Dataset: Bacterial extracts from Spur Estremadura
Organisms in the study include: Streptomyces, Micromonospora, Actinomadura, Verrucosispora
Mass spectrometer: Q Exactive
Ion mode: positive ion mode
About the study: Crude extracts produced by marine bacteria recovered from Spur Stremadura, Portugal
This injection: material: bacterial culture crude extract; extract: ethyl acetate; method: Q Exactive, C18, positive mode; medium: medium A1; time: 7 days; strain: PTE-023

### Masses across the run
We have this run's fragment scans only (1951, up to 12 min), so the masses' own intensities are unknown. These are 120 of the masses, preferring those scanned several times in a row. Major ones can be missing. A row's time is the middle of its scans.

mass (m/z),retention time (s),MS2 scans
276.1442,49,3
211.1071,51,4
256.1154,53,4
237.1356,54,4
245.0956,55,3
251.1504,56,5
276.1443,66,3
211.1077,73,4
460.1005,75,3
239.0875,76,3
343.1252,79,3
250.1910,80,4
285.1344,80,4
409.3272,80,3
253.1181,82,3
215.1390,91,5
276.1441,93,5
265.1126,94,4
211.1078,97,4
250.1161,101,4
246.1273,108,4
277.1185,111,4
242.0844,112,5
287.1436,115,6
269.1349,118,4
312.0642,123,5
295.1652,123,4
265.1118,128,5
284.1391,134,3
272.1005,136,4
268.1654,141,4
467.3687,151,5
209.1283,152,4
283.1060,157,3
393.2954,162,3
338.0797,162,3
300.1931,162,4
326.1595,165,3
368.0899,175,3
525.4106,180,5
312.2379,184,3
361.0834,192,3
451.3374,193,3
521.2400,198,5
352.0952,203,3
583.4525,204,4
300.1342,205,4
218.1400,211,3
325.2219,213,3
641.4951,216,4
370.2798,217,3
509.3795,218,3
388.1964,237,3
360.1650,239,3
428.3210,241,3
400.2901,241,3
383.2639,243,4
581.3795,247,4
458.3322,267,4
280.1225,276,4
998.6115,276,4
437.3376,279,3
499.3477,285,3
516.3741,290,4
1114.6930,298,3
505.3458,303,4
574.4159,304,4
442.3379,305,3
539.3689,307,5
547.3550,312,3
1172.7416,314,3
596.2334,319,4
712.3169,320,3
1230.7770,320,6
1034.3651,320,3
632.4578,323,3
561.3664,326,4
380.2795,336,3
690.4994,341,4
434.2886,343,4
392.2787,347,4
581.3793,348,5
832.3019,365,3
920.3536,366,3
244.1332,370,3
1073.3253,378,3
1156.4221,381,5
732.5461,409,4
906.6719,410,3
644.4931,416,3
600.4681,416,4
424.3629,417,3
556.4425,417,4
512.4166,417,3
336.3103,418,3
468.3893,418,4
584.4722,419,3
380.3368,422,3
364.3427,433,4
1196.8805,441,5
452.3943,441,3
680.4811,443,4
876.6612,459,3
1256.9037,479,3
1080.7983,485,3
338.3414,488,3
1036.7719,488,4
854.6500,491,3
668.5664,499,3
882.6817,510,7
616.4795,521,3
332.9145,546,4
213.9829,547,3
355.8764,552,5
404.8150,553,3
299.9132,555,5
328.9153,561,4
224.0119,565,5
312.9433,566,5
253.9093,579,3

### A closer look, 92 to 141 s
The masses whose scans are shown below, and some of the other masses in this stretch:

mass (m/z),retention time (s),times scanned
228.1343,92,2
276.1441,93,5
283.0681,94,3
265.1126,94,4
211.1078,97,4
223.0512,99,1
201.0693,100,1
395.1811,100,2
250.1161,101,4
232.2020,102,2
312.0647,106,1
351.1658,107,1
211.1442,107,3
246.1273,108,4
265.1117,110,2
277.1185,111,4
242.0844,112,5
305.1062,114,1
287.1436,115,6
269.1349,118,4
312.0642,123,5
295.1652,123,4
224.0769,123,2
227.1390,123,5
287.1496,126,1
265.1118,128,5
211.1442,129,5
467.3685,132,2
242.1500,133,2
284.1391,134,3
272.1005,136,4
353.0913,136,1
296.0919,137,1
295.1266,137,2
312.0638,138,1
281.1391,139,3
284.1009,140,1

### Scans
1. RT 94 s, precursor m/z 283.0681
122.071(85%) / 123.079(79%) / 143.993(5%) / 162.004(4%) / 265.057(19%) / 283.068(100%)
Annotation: Likely formula C11H14N4OS2 ([M+H]+, ion C11H15N4OS2+). (p = 0.92).
Peak assignments:
  m/z 122.071 C6H8N3+
  m/z 123.079 C6H9N3+•
  m/z 143.993 C5H6NS2+
  m/z 162.004 C5H8NOS2+
  m/z 265.057 C11H13N4S2+ (loss of H2O)
  m/z 283.068 C11H15N4OS2+ (precursor)
Structure candidates for C11H14N4OS2 [M+H]+, most likely first:
  Cc1ncc(Cn2c(C)c(CO)sc2=S)c(N)n1 (in silico), p=23%
  something else, p=77%

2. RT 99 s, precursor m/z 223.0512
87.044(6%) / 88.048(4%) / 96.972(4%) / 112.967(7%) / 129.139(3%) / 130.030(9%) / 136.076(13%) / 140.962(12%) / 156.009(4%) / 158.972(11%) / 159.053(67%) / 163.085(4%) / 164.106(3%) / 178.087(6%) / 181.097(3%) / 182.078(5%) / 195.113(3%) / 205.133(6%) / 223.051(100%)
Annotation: Likely formula C8H12N2O2S ([M+Na]+, ion C8H12N2NaO2S+). (p = 0.98).
Peak assignments:
  m/z 87.044 C4H7O2+
  m/z 96.972 C2H2NaOS+
  m/z 112.967 C2H2NaO2S+
  m/z 130.030 C3H9NNaOS+ (loss of C5H3NO)
  m/z 136.076 C8H10NO+ (loss of H2NNaOS)
  m/z 156.009 C4H7NNaO2S+ (loss of C4H5N)
  m/z 159.053 C7H8N2NaO+ (loss of CH4OS)
  m/z 163.085 C7H12N2NaO+ (loss of COS)
  m/z 223.051 C8H12N2NaO2S+ (precursor)
Structure candidates for C8H12N2O2S [M+Na]+, most likely first:
  C[S+]([O-])CCNC(=O)c1ccc[nH]1 (in silico), p=18%
  something else, p=82%

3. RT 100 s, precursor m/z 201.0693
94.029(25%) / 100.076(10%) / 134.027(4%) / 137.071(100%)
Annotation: Appears at about the same time as scan 2, and the two masses fit one molecule, C8H12N2O2S, as [M+Na]+ there and [M+H]+ here. The ion is then C8H13N2O2S+.
Peak assignments:
  m/z 94.029 C5H4NO+
  m/z 100.076 C5H10NO+
  m/z 134.027 C4H8NO2S+ (loss of C4H5N)
  m/z 137.071 C7H9N2O+ (loss of CH4OS)

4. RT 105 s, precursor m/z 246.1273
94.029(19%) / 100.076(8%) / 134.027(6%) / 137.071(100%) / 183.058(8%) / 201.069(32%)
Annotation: Losses from the precursor: C2H7N to 201.069. Formula candidates: C10H20N3O2S+ 0.83. Top candidate: [M+H]+ of C10H19N3O2S. If C10H20N3O2S+: assigned ions: 201.069 C8H13N2O2S+, 183.058 C8H11N2OS+, 137.071 C7H9N2O+, 134.027 C4H8NO2S+, 100.076 C5H10NO+, 94.029 C5H4NO+. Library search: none.

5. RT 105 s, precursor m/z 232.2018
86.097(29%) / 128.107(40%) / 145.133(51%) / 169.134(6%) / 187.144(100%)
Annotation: Likely formula C11H22N2O2 ([M+NH4]+, ion C11H26N3O2+). (p = 0.90).
Peak assignments:
  m/z 86.097 C5H12N+
  m/z 128.107 C7H14NO+
  m/z 145.133 C7H17N2O+ (loss of C4H9NO)
  m/z 169.134 C9H17N2O+
  m/z 187.144 C9H19N2O2+ (loss of C2H7N)

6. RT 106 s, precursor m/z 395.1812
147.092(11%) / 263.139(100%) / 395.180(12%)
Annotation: Best ion formula, uncertain: C19H27N2O7+. (p = 0.58).
Peak assignments:
  m/z 147.092 C9H11N2+
  m/z 263.139 C14H19N2O3+
  m/z 395.180 C19H27N2O7+ (precursor)

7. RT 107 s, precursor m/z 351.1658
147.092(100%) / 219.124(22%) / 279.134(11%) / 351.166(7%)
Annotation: Losses from the precursor: C5H8O4 to 219.124. Low-mass fragments fit 147.092 C9H11N2+. Formula candidates: C16H23N4O5+ 0.32. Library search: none.

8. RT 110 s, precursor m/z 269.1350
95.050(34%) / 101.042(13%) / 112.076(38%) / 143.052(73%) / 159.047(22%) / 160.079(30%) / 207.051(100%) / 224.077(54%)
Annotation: Losses from the precursor: C2H7N to 224.077. Formula: undetermined. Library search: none.

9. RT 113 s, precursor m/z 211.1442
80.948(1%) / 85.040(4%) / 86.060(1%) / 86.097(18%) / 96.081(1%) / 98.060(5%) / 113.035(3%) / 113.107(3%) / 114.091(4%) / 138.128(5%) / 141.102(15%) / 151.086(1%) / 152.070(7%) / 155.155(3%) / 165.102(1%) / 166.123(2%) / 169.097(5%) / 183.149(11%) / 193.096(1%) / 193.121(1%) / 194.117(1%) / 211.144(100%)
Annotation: The ion is C11H19N2O2+. (p = 1.00).
Peak assignments:
  m/z 85.040 C3H5N2O+
  m/z 86.060 C4H8NO+
  m/z 86.097 C5H12N+
  m/z 96.081 C6H10N+
  m/z 98.060 C5H8NO+
  m/z 113.035 C4H5N2O2+ (loss of C7H14)
  m/z 113.107 C6H13N2+ (loss of C5H6O2)
  m/z 114.091 C6H12NO+ (loss of C5H7NO)
  m/z 138.128 C9H16N+ (loss of C2H3NO2)
  m/z 141.102 C7H13N2O+ (loss of C4H6O)
  m/z 151.086 C8H11N2O+ (loss of C3H8O)
  m/z 152.070 C8H10NO2+ (loss of C3H9N)
  m/z 155.155 C9H19N2+ (loss of C2O2)
  m/z 165.102 C9H13N2O+ (loss of C2H6O)
  m/z 166.123 C10H16NO+ (loss of CH3NO)
  m/z 169.097 C8H13N2O2+ (loss of C3H6)
  m/z 183.149 C10H19N2O+ (loss of CO)
  m/z 194.117 C11H16NO2+ (loss of NH3)
  m/z 211.144 C11H19N2O2+ (precursor)

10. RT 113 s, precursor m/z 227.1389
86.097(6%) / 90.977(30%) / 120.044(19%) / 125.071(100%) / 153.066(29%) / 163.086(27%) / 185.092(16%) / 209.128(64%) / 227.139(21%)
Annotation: Likely formula C11H18N2O3 ([M+H]+, ion C11H19N2O3+). (p = 0.98).
Peak assignments:
  m/z 86.097 C5H12N+
  m/z 120.044 C7H6NO+
  m/z 125.071 C6H9N2O+
  m/z 153.066 C7H9N2O2+ (loss of C4H10O)
  m/z 163.086 C9H11N2O+
  m/z 185.092 C8H13N2O3+ (loss of C3H6)
  m/z 209.128 C11H17N2O2+ (loss of H2O)
  m/z 227.139 C11H19N2O3+ (precursor)
Structure candidates for C11H18N2O3 [M+H]+, most likely first:
  cyclo(2-Hydroxy-Pro-Leu), CC(C)CC1NC(=O)C2(O)CCCN2C1=O, p=49%
  CCC(C)C1NC(=O)C2CCC(O)N2C1=O, p=7%
  CC(C)CC1NC(=O)C2C(O)CCN2C1=O, p=4%
  CCC(C)C1NC(=O)C2C(O)CCN2C1=O, p=4%
  something else, p=36%

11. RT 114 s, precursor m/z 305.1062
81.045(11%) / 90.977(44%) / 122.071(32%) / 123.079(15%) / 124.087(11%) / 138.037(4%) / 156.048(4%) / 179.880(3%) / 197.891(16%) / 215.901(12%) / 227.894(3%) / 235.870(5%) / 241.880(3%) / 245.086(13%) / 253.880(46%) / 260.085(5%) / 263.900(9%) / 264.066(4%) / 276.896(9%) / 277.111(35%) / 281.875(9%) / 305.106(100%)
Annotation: Losses from the precursor: CO to 277.111, CH3NO to 260.085, C2H4O2 to 245.086. Low-mass fragments fit 124.087 C6H10N3+, 122.071 C6H8N3+, 81.045 C4H5N2+. Formula: undetermined. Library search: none.

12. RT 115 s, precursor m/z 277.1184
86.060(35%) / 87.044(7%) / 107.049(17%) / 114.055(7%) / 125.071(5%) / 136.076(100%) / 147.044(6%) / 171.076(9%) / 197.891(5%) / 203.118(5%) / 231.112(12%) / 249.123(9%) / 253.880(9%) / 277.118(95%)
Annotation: The ion is C14H17N2O4+. (p = 1.00).
Peak assignments:
  m/z 86.060 C4H8NO+
  m/z 87.044 C4H7O2+
  m/z 107.049 C7H7O+
  m/z 114.055 C5H8NO2+
  m/z 125.071 C6H9N2O+
  m/z 136.076 C8H10NO+
  m/z 147.044 C9H7O2+
  m/z 171.076 C7H11N2O3+
  m/z 203.118 C12H15N2O+ (loss of C2H2O3)
  m/z 231.112 C13H15N2O2+ (loss of CH2O2)
  m/z 249.123 C13H17N2O3+ (loss of CO)
  m/z 277.118 C14H17N2O4+ (precursor)

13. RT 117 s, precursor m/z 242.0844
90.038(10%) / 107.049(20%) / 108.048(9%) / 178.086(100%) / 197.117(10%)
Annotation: Likely formula C11H15NO3S ([M+H]+, ion C11H16NO3S+). (p = 0.99). Class: Benzene and substituted derivatives.
Peak assignments:
  m/z 90.038 C3H8NS+
  m/z 107.049 C7H7O+
  m/z 108.048 C3H10NOS+
  m/z 178.086 C10H12NO2+ (loss of CH4OS)
Structure candidates for C11H15NO3S [M+H]+, most likely first:
  CS(=O)CCNC(=O)Cc1ccc(O)cc1 (in silico), p=16%
  2-(3-hydroxyphenyl)-N-(2-methylsulfinylethyl)acetamide, CS(=O)CCNC(=O)Cc1cccc(O)c1, p=3%
  something else, p=81%

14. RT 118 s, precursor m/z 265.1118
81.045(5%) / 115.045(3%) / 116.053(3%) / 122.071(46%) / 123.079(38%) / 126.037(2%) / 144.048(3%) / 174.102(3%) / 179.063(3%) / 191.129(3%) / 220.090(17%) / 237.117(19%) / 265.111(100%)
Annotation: The ion is C12H17N4OS+. (p = 0.93).
Peak assignments:
  m/z 81.045 C4H5N2+
  m/z 116.053 C5H10NS+
  m/z 122.071 C6H8N3+
  m/z 123.079 C6H9N3+•
  m/z 126.037 C6H8NS+
  m/z 144.048 C6H10NOS+
  m/z 174.102 C10H12N3+ (loss of C2H5NOS)
  m/z 191.129 C10H15N4+ (loss of C2H2OS)
  m/z 220.090 C11H14N3S+ (loss of CH3NO)
  m/z 237.117 C11H17N4S+ (loss of CO)
  m/z 265.111 C12H17N4OS+ (precursor)

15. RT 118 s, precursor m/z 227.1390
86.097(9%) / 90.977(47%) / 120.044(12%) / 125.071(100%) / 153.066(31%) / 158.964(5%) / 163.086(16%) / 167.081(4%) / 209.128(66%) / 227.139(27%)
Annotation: Likely formula C11H18N2O3 ([M+H]+, ion C11H19N2O3+). (p = 0.99).
Peak assignments:
  m/z 86.097 C5H12N+
  m/z 120.044 C7H6NO+
  m/z 125.071 C6H9N2O+
  m/z 153.066 C7H9N2O2+ (loss of C4H10O)
  m/z 163.086 C9H11N2O+
  m/z 167.081 C8H11N2O2+ (loss of C3H8O)
  m/z 209.128 C11H17N2O2+ (loss of H2O)
  m/z 227.139 C11H19N2O3+ (precursor)
Structure candidates for C11H18N2O3 [M+H]+, most likely first:
  cyclo(2-Hydroxy-Pro-Leu), CC(C)CC1NC(=O)C2(O)CCCN2C1=O, p=49%
  CCC(C)C1NC(=O)C2CCC(O)N2C1=O, p=7%
  CC(C)CC1NC(=O)C2C(O)CCN2C1=O, p=4%
  CCC(C)C1NC(=O)C2C(O)CCN2C1=O, p=4%
  something else, p=36%

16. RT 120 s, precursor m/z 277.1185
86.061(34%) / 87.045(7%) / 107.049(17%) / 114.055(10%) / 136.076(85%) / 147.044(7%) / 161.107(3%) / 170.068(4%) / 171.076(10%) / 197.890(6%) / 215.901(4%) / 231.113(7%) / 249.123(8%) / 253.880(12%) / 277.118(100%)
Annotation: The ion is C14H17N2O4+. (p = 1.00).
Peak assignments:
  m/z 86.061 C4H8NO+
  m/z 87.045 C4H7O2+
  m/z 107.049 C7H7O+
  m/z 114.055 C5H8NO2+
  m/z 136.076 C8H10NO+
  m/z 147.044 C9H7O2+
  m/z 161.107 C10H13N2+
  m/z 171.076 C7H11N2O3+
  m/z 231.113 C13H15N2O2+ (loss of CH2O2)
  m/z 249.123 C13H17N2O3+ (loss of CO)
  m/z 277.118 C14H17N2O4+ (precursor)

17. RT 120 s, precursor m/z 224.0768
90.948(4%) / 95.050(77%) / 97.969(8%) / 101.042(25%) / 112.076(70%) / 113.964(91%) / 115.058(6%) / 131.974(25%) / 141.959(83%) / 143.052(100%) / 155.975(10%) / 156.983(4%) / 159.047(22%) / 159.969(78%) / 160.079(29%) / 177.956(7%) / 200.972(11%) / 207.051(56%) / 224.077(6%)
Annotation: Losses from the precursor: NH3 to 207.051. Formula: undetermined. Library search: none.

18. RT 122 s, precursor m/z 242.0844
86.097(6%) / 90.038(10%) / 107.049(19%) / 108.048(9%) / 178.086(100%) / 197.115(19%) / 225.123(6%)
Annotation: Likely formula C11H15NO3S ([M+H]+, ion C11H16NO3S+). (p = 0.99).
Peak assignments:
  m/z 86.097 C5H12N+
  m/z 90.038 C3H8NS+
  m/z 107.049 C7H7O+
  m/z 108.048 C3H10NOS+
  m/z 178.086 C10H12NO2+ (loss of CH4OS)
Structure candidates for C11H15NO3S [M+H]+, most likely first:
  CS(=O)CCNC(=O)Cc1ccc(O)cc1 (in silico), p=16%
  2-(3-hydroxyphenyl)-N-(2-methylsulfinylethyl)acetamide, CS(=O)CCNC(=O)Cc1cccc(O)c1, p=3%
  something else, p=81%

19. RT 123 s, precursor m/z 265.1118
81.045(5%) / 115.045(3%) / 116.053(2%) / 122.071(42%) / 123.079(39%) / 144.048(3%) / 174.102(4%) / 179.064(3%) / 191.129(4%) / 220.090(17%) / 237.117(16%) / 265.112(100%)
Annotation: The ion is C12H17N4OS+. (p = 0.93).
Peak assignments:
  m/z 81.045 C4H5N2+
  m/z 116.053 C5H10NS+
  m/z 122.071 C6H8N3+
  m/z 123.079 C6H9N3+•
  m/z 144.048 C6H10NOS+
  m/z 174.102 C10H12N3+ (loss of C2H5NOS)
  m/z 179.064 C9H11N2S+ (loss of C3H6N2O)
  m/z 191.129 C10H15N4+ (loss of C2H2OS)
  m/z 220.090 C11H14N3S+ (loss of CH3NO)
  m/z 237.117 C11H17N4S+ (loss of CO)
  m/z 265.112 C12H17N4OS+ (precursor)

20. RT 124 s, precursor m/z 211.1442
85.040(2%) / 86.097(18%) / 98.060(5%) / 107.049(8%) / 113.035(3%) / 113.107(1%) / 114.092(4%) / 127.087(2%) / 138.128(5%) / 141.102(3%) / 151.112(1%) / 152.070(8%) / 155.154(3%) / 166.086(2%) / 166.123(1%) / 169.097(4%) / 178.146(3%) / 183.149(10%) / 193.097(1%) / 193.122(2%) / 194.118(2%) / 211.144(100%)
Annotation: The ion is C11H19N2O2+. (p = 1.00).
Peak assignments:
  m/z 85.040 C3H5N2O+
  m/z 86.097 C5H12N+
  m/z 98.060 C5H8NO+
  m/z 107.049 C7H7O+
  m/z 113.035 C4H5N2O2+ (loss of C7H14)
  m/z 113.107 C6H13N2+ (loss of C5H6O2)
  m/z 114.092 C6H12NO+ (loss of C5H7NO)
  m/z 127.087 C6H11N2O+ (loss of C5H8O)
  m/z 138.128 C9H16N+ (loss of C2H3NO2)
  m/z 141.102 C7H13N2O+ (loss of C4H6O)
  m/z 151.112 C10H15O+ (loss of CH4N2O)
  m/z 152.070 C8H10NO2+ (loss of C3H9N)
  m/z 155.154 C9H19N2+ (loss of C2O2)
  m/z 166.086 C9H12NO2+ (loss of C2H7N)
  m/z 166.123 C10H16NO+ (loss of CH3NO)
  m/z 169.097 C8H13N2O2+ (loss of C3H6)
  m/z 183.149 C10H19N2O+ (loss of CO)
  m/z 194.118 C11H16NO2+ (loss of NH3)
  m/z 211.144 C11H19N2O2+ (precursor)

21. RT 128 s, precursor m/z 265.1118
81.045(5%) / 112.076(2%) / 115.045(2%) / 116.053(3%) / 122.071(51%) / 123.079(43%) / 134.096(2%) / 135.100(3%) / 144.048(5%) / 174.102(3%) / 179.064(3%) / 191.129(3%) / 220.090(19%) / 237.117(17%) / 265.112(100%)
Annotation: The ion is C12H17N4OS+. (p = 0.93).
Peak assignments:
  m/z 81.045 C4H5N2+
  m/z 112.076 C6H10NO+
  m/z 116.053 C5H10NS+
  m/z 122.071 C6H8N3+
  m/z 123.079 C6H9N3+•
  m/z 134.096 C9H12N+
  m/z 144.048 C6H10NOS+
  m/z 174.102 C10H12N3+ (loss of C2H5NOS)
  m/z 179.064 C9H11N2S+ (loss of C3H6N2O)
  m/z 191.129 C10H15N4+ (loss of C2H2OS)
  m/z 220.090 C11H14N3S+ (loss of CH3NO)
  m/z 237.117 C11H17N4S+ (loss of CO)
  m/z 265.112 C12H17N4OS+ (precursor)

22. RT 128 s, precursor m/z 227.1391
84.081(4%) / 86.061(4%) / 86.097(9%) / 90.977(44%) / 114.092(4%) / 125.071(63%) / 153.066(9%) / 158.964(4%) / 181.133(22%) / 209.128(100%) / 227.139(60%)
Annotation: Likely formula C11H18N2O3 ([M+H]+, ion C11H19N2O3+). (p = 0.99).
Peak assignments:
  m/z 84.081 C5H10N+
  m/z 86.061 C4H8NO+
  m/z 86.097 C5H12N+
  m/z 114.092 C6H12NO+
  m/z 125.071 C6H9N2O+
  m/z 153.066 C7H9N2O2+ (loss of C4H10O)
  m/z 181.133 C10H17N2O+ (loss of CH2O2)
  m/z 209.128 C11H17N2O2+ (loss of H2O)
  m/z 227.139 C11H19N2O3+ (precursor)
Structure candidates for C11H18N2O3 [M+H]+, most likely first:
  cyclo(2-Hydroxy-Pro-Leu), CC(C)CC1NC(=O)C2(O)CCCN2C1=O, p=49%
  CCC(C)C1NC(=O)C2CCC(O)N2C1=O, p=7%
  CC(C)CC1NC(=O)C2C(O)CCN2C1=O, p=4%
  CCC(C)C1NC(=O)C2C(O)CCN2C1=O, p=4%
  something else, p=36%

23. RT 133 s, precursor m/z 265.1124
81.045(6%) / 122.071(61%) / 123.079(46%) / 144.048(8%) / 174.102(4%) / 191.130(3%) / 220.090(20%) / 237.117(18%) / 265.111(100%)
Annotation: The ion is C12H17N4OS+. (p = 0.93).
Peak assignments:
  m/z 81.045 C4H5N2+
  m/z 122.071 C6H8N3+
  m/z 123.079 C6H9N3+•
  m/z 144.048 C6H10NOS+
  m/z 174.102 C10H12N3+ (loss of C2H5NOS)
  m/z 191.130 C10H15N4+ (loss of C2H2OS)
  m/z 220.090 C11H14N3S+ (loss of CH3NO)
  m/z 237.117 C11H17N4S+ (loss of CO)
  m/z 265.111 C12H17N4OS+ (precursor)

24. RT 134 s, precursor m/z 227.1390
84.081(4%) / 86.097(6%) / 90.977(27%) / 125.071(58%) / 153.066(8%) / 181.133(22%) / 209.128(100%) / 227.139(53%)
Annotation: The ion is C11H19N2O3+. (p = 1.00).
Peak assignments:
  m/z 84.081 C5H10N+
  m/z 86.097 C5H12N+
  m/z 125.071 C6H9N2O+
  m/z 153.066 C7H9N2O2+ (loss of C4H10O)
  m/z 181.133 C10H17N2O+ (loss of CH2O2)
  m/z 209.128 C11H17N2O2+ (loss of H2O)
  m/z 227.139 C11H19N2O3+ (precursor)

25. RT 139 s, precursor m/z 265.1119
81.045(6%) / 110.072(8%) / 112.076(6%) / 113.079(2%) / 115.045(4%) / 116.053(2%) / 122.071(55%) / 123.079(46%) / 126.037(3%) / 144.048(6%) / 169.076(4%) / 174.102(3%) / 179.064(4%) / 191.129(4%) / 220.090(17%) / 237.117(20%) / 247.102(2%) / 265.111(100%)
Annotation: The ion is C12H17N4OS+. (p = 0.93).
Peak assignments:
  m/z 81.045 C4H5N2+
  m/z 110.072 C5H8N3+
  m/z 112.076 C6H10NO+
  m/z 116.053 C5H10NS+
  m/z 122.071 C6H8N3+
  m/z 123.079 C6H9N3+•
  m/z 126.037 C6H8NS+
  m/z 144.048 C6H10NOS+
  m/z 169.076 C11H9N2+
  m/z 174.102 C10H12N3+ (loss of C2H5NOS)
  m/z 179.064 C9H11N2S+ (loss of C3H6N2O)
  m/z 191.129 C10H15N4+ (loss of C2H2OS)
  m/z 220.090 C11H14N3S+ (loss of CH3NO)
  m/z 237.117 C11H17N4S+ (loss of CO)
  m/z 247.102 C12H15N4S+ (loss of H2O)
  m/z 265.111 C12H17N4OS+ (precursor)

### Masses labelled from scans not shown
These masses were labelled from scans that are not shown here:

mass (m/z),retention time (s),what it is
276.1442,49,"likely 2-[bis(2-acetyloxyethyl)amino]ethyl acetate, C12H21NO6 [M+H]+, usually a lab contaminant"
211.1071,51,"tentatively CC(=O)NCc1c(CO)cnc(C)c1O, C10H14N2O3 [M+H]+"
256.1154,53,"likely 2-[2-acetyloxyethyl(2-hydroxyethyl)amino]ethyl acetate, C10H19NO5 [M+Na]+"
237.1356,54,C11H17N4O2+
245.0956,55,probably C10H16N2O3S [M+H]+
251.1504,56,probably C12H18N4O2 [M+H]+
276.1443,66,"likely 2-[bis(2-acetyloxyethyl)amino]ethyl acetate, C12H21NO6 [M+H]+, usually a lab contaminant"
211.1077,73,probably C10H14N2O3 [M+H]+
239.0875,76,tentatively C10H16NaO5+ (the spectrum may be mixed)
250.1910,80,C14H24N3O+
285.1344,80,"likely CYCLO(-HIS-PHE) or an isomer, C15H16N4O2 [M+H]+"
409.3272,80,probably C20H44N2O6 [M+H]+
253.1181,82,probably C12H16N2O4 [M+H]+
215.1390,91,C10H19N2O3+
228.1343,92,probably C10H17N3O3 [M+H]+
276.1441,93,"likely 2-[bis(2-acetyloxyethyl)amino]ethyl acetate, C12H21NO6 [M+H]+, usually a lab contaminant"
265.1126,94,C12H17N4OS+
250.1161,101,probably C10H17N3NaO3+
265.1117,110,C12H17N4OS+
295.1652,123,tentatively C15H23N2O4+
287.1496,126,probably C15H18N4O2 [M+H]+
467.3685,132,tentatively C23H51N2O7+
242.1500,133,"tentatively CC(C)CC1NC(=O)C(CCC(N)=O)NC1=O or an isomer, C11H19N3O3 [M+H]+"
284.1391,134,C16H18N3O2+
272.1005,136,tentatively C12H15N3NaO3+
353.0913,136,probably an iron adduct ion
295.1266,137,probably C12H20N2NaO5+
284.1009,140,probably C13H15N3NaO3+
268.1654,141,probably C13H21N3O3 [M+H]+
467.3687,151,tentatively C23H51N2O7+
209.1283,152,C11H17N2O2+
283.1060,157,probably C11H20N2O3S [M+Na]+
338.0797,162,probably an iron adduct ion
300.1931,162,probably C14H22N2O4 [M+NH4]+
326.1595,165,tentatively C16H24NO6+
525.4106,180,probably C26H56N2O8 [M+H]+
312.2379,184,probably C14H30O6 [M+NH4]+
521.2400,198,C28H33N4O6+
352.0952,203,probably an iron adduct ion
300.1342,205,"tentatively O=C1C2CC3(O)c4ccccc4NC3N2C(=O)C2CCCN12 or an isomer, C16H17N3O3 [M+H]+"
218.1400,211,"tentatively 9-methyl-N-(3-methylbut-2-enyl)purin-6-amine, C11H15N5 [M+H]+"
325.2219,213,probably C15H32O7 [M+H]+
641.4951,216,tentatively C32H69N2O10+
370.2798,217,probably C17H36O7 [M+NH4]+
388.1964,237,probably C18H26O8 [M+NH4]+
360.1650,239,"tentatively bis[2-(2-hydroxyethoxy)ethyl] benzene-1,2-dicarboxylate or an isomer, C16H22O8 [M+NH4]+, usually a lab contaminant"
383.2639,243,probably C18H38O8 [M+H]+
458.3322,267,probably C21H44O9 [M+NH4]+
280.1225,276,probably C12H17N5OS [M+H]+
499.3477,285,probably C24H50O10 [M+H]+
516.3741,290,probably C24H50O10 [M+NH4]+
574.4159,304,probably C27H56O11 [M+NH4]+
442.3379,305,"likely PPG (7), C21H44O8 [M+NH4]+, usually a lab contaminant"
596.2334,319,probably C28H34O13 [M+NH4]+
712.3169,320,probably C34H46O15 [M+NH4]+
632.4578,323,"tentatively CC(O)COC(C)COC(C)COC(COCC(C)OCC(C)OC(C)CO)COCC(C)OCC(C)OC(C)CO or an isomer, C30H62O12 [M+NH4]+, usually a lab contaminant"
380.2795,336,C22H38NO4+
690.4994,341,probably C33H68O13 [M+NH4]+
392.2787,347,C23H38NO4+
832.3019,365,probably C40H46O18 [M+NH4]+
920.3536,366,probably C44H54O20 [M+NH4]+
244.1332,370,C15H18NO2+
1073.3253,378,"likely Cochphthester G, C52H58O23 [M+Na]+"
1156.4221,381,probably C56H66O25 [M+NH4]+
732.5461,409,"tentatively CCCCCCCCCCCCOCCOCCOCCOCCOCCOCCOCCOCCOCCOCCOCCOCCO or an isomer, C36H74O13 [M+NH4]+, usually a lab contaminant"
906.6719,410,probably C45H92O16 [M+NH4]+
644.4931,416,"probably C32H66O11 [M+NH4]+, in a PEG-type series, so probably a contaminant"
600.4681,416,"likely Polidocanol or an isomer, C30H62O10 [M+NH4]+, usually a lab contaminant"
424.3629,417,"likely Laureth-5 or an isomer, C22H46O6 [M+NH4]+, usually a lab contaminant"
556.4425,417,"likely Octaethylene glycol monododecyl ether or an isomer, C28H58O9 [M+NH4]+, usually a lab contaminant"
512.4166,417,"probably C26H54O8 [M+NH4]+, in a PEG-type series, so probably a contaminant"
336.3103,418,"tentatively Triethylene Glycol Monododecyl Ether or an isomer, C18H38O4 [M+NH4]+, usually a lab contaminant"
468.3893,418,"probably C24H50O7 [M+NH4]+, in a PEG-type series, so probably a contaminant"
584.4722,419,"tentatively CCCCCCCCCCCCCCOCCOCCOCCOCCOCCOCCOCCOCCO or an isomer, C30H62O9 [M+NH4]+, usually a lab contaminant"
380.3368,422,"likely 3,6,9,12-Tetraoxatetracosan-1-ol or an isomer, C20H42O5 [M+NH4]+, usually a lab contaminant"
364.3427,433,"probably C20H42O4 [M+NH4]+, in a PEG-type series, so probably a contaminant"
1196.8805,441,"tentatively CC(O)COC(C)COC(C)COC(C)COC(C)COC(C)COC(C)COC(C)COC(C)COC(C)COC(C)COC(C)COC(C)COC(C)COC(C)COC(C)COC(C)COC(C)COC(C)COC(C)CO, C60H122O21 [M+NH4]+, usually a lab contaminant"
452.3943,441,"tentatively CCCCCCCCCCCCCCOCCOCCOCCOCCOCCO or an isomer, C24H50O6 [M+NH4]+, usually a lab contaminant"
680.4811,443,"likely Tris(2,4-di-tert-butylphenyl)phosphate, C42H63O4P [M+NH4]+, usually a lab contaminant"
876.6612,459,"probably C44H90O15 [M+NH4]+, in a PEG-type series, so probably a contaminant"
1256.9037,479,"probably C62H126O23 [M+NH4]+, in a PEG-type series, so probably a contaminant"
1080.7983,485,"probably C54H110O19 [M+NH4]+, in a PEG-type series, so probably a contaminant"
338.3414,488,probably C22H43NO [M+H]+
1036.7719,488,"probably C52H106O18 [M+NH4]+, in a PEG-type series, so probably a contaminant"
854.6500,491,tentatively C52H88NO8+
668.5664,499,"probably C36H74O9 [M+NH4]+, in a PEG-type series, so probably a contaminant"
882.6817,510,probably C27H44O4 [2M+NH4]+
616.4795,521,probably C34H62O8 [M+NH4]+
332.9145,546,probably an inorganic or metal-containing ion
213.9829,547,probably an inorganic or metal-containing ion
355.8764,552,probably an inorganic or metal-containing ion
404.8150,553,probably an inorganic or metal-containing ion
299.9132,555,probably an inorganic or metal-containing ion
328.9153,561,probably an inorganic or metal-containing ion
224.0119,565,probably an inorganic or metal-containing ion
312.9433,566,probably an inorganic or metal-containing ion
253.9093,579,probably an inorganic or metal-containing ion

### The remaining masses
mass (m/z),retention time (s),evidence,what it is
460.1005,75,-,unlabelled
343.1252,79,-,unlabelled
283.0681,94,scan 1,probably C11H14N4OS2 [M+H]+
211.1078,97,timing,probably [M+H-NH3]+ of the molecule that gives 228.1343 (C10H17N3O3)
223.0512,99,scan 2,probably C8H12N2O2S [M+Na]+
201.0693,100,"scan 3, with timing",probably [M+H]+ of the molecule that gives 223.0512 (C8H12N2O2S)
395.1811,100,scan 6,tentatively C19H27N2O7+
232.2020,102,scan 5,probably C11H22N2O2 [M+NH4]+
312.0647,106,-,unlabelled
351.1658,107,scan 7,unlabelled
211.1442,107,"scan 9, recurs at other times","C11H19N2O2+ (perhaps background, or a peak's tail)"
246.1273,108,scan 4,unlabelled
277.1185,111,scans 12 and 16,C14H17N2O4+
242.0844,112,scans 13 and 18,probably C11H15NO3S [M+H]+
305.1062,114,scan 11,unlabelled
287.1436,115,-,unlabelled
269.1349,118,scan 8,unlabelled
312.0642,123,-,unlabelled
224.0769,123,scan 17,unlabelled
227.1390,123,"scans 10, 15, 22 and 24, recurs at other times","probably C11H18N2O3 [M+H]+ (perhaps background, or a peak's tail)"
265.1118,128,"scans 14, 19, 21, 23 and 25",C12H17N4OS+
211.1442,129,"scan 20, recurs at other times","C11H19N2O2+ (perhaps background, or a peak's tail)"
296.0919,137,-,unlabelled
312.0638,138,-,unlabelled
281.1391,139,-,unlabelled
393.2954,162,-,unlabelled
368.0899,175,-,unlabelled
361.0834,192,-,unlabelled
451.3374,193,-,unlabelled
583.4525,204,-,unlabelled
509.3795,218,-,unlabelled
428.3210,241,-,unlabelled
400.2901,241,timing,probably [M+NH4]+ of the molecule that gives 383.2639 (C18H38O8)
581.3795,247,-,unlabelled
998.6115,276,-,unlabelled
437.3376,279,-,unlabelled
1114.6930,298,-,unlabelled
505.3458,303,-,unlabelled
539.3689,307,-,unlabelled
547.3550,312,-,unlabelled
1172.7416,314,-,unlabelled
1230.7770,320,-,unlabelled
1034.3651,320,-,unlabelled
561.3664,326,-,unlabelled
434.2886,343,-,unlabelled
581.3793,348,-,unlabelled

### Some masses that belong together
- At 92 s, 2 masses probably come from one molecule, C10H17N3O3: 228.1343 [M+H]+ and 211.1078 [M+H-NH3]+.
- At 99 s, 2 masses probably come from one molecule, C8H12N2O2S: 223.0512 [M+Na]+ and 201.0693 [M+H]+.
- At 243 s, 2 masses probably come from one molecule, C18H38O8: 383.2639 [M+H]+ and 400.2901 [M+NH4]+.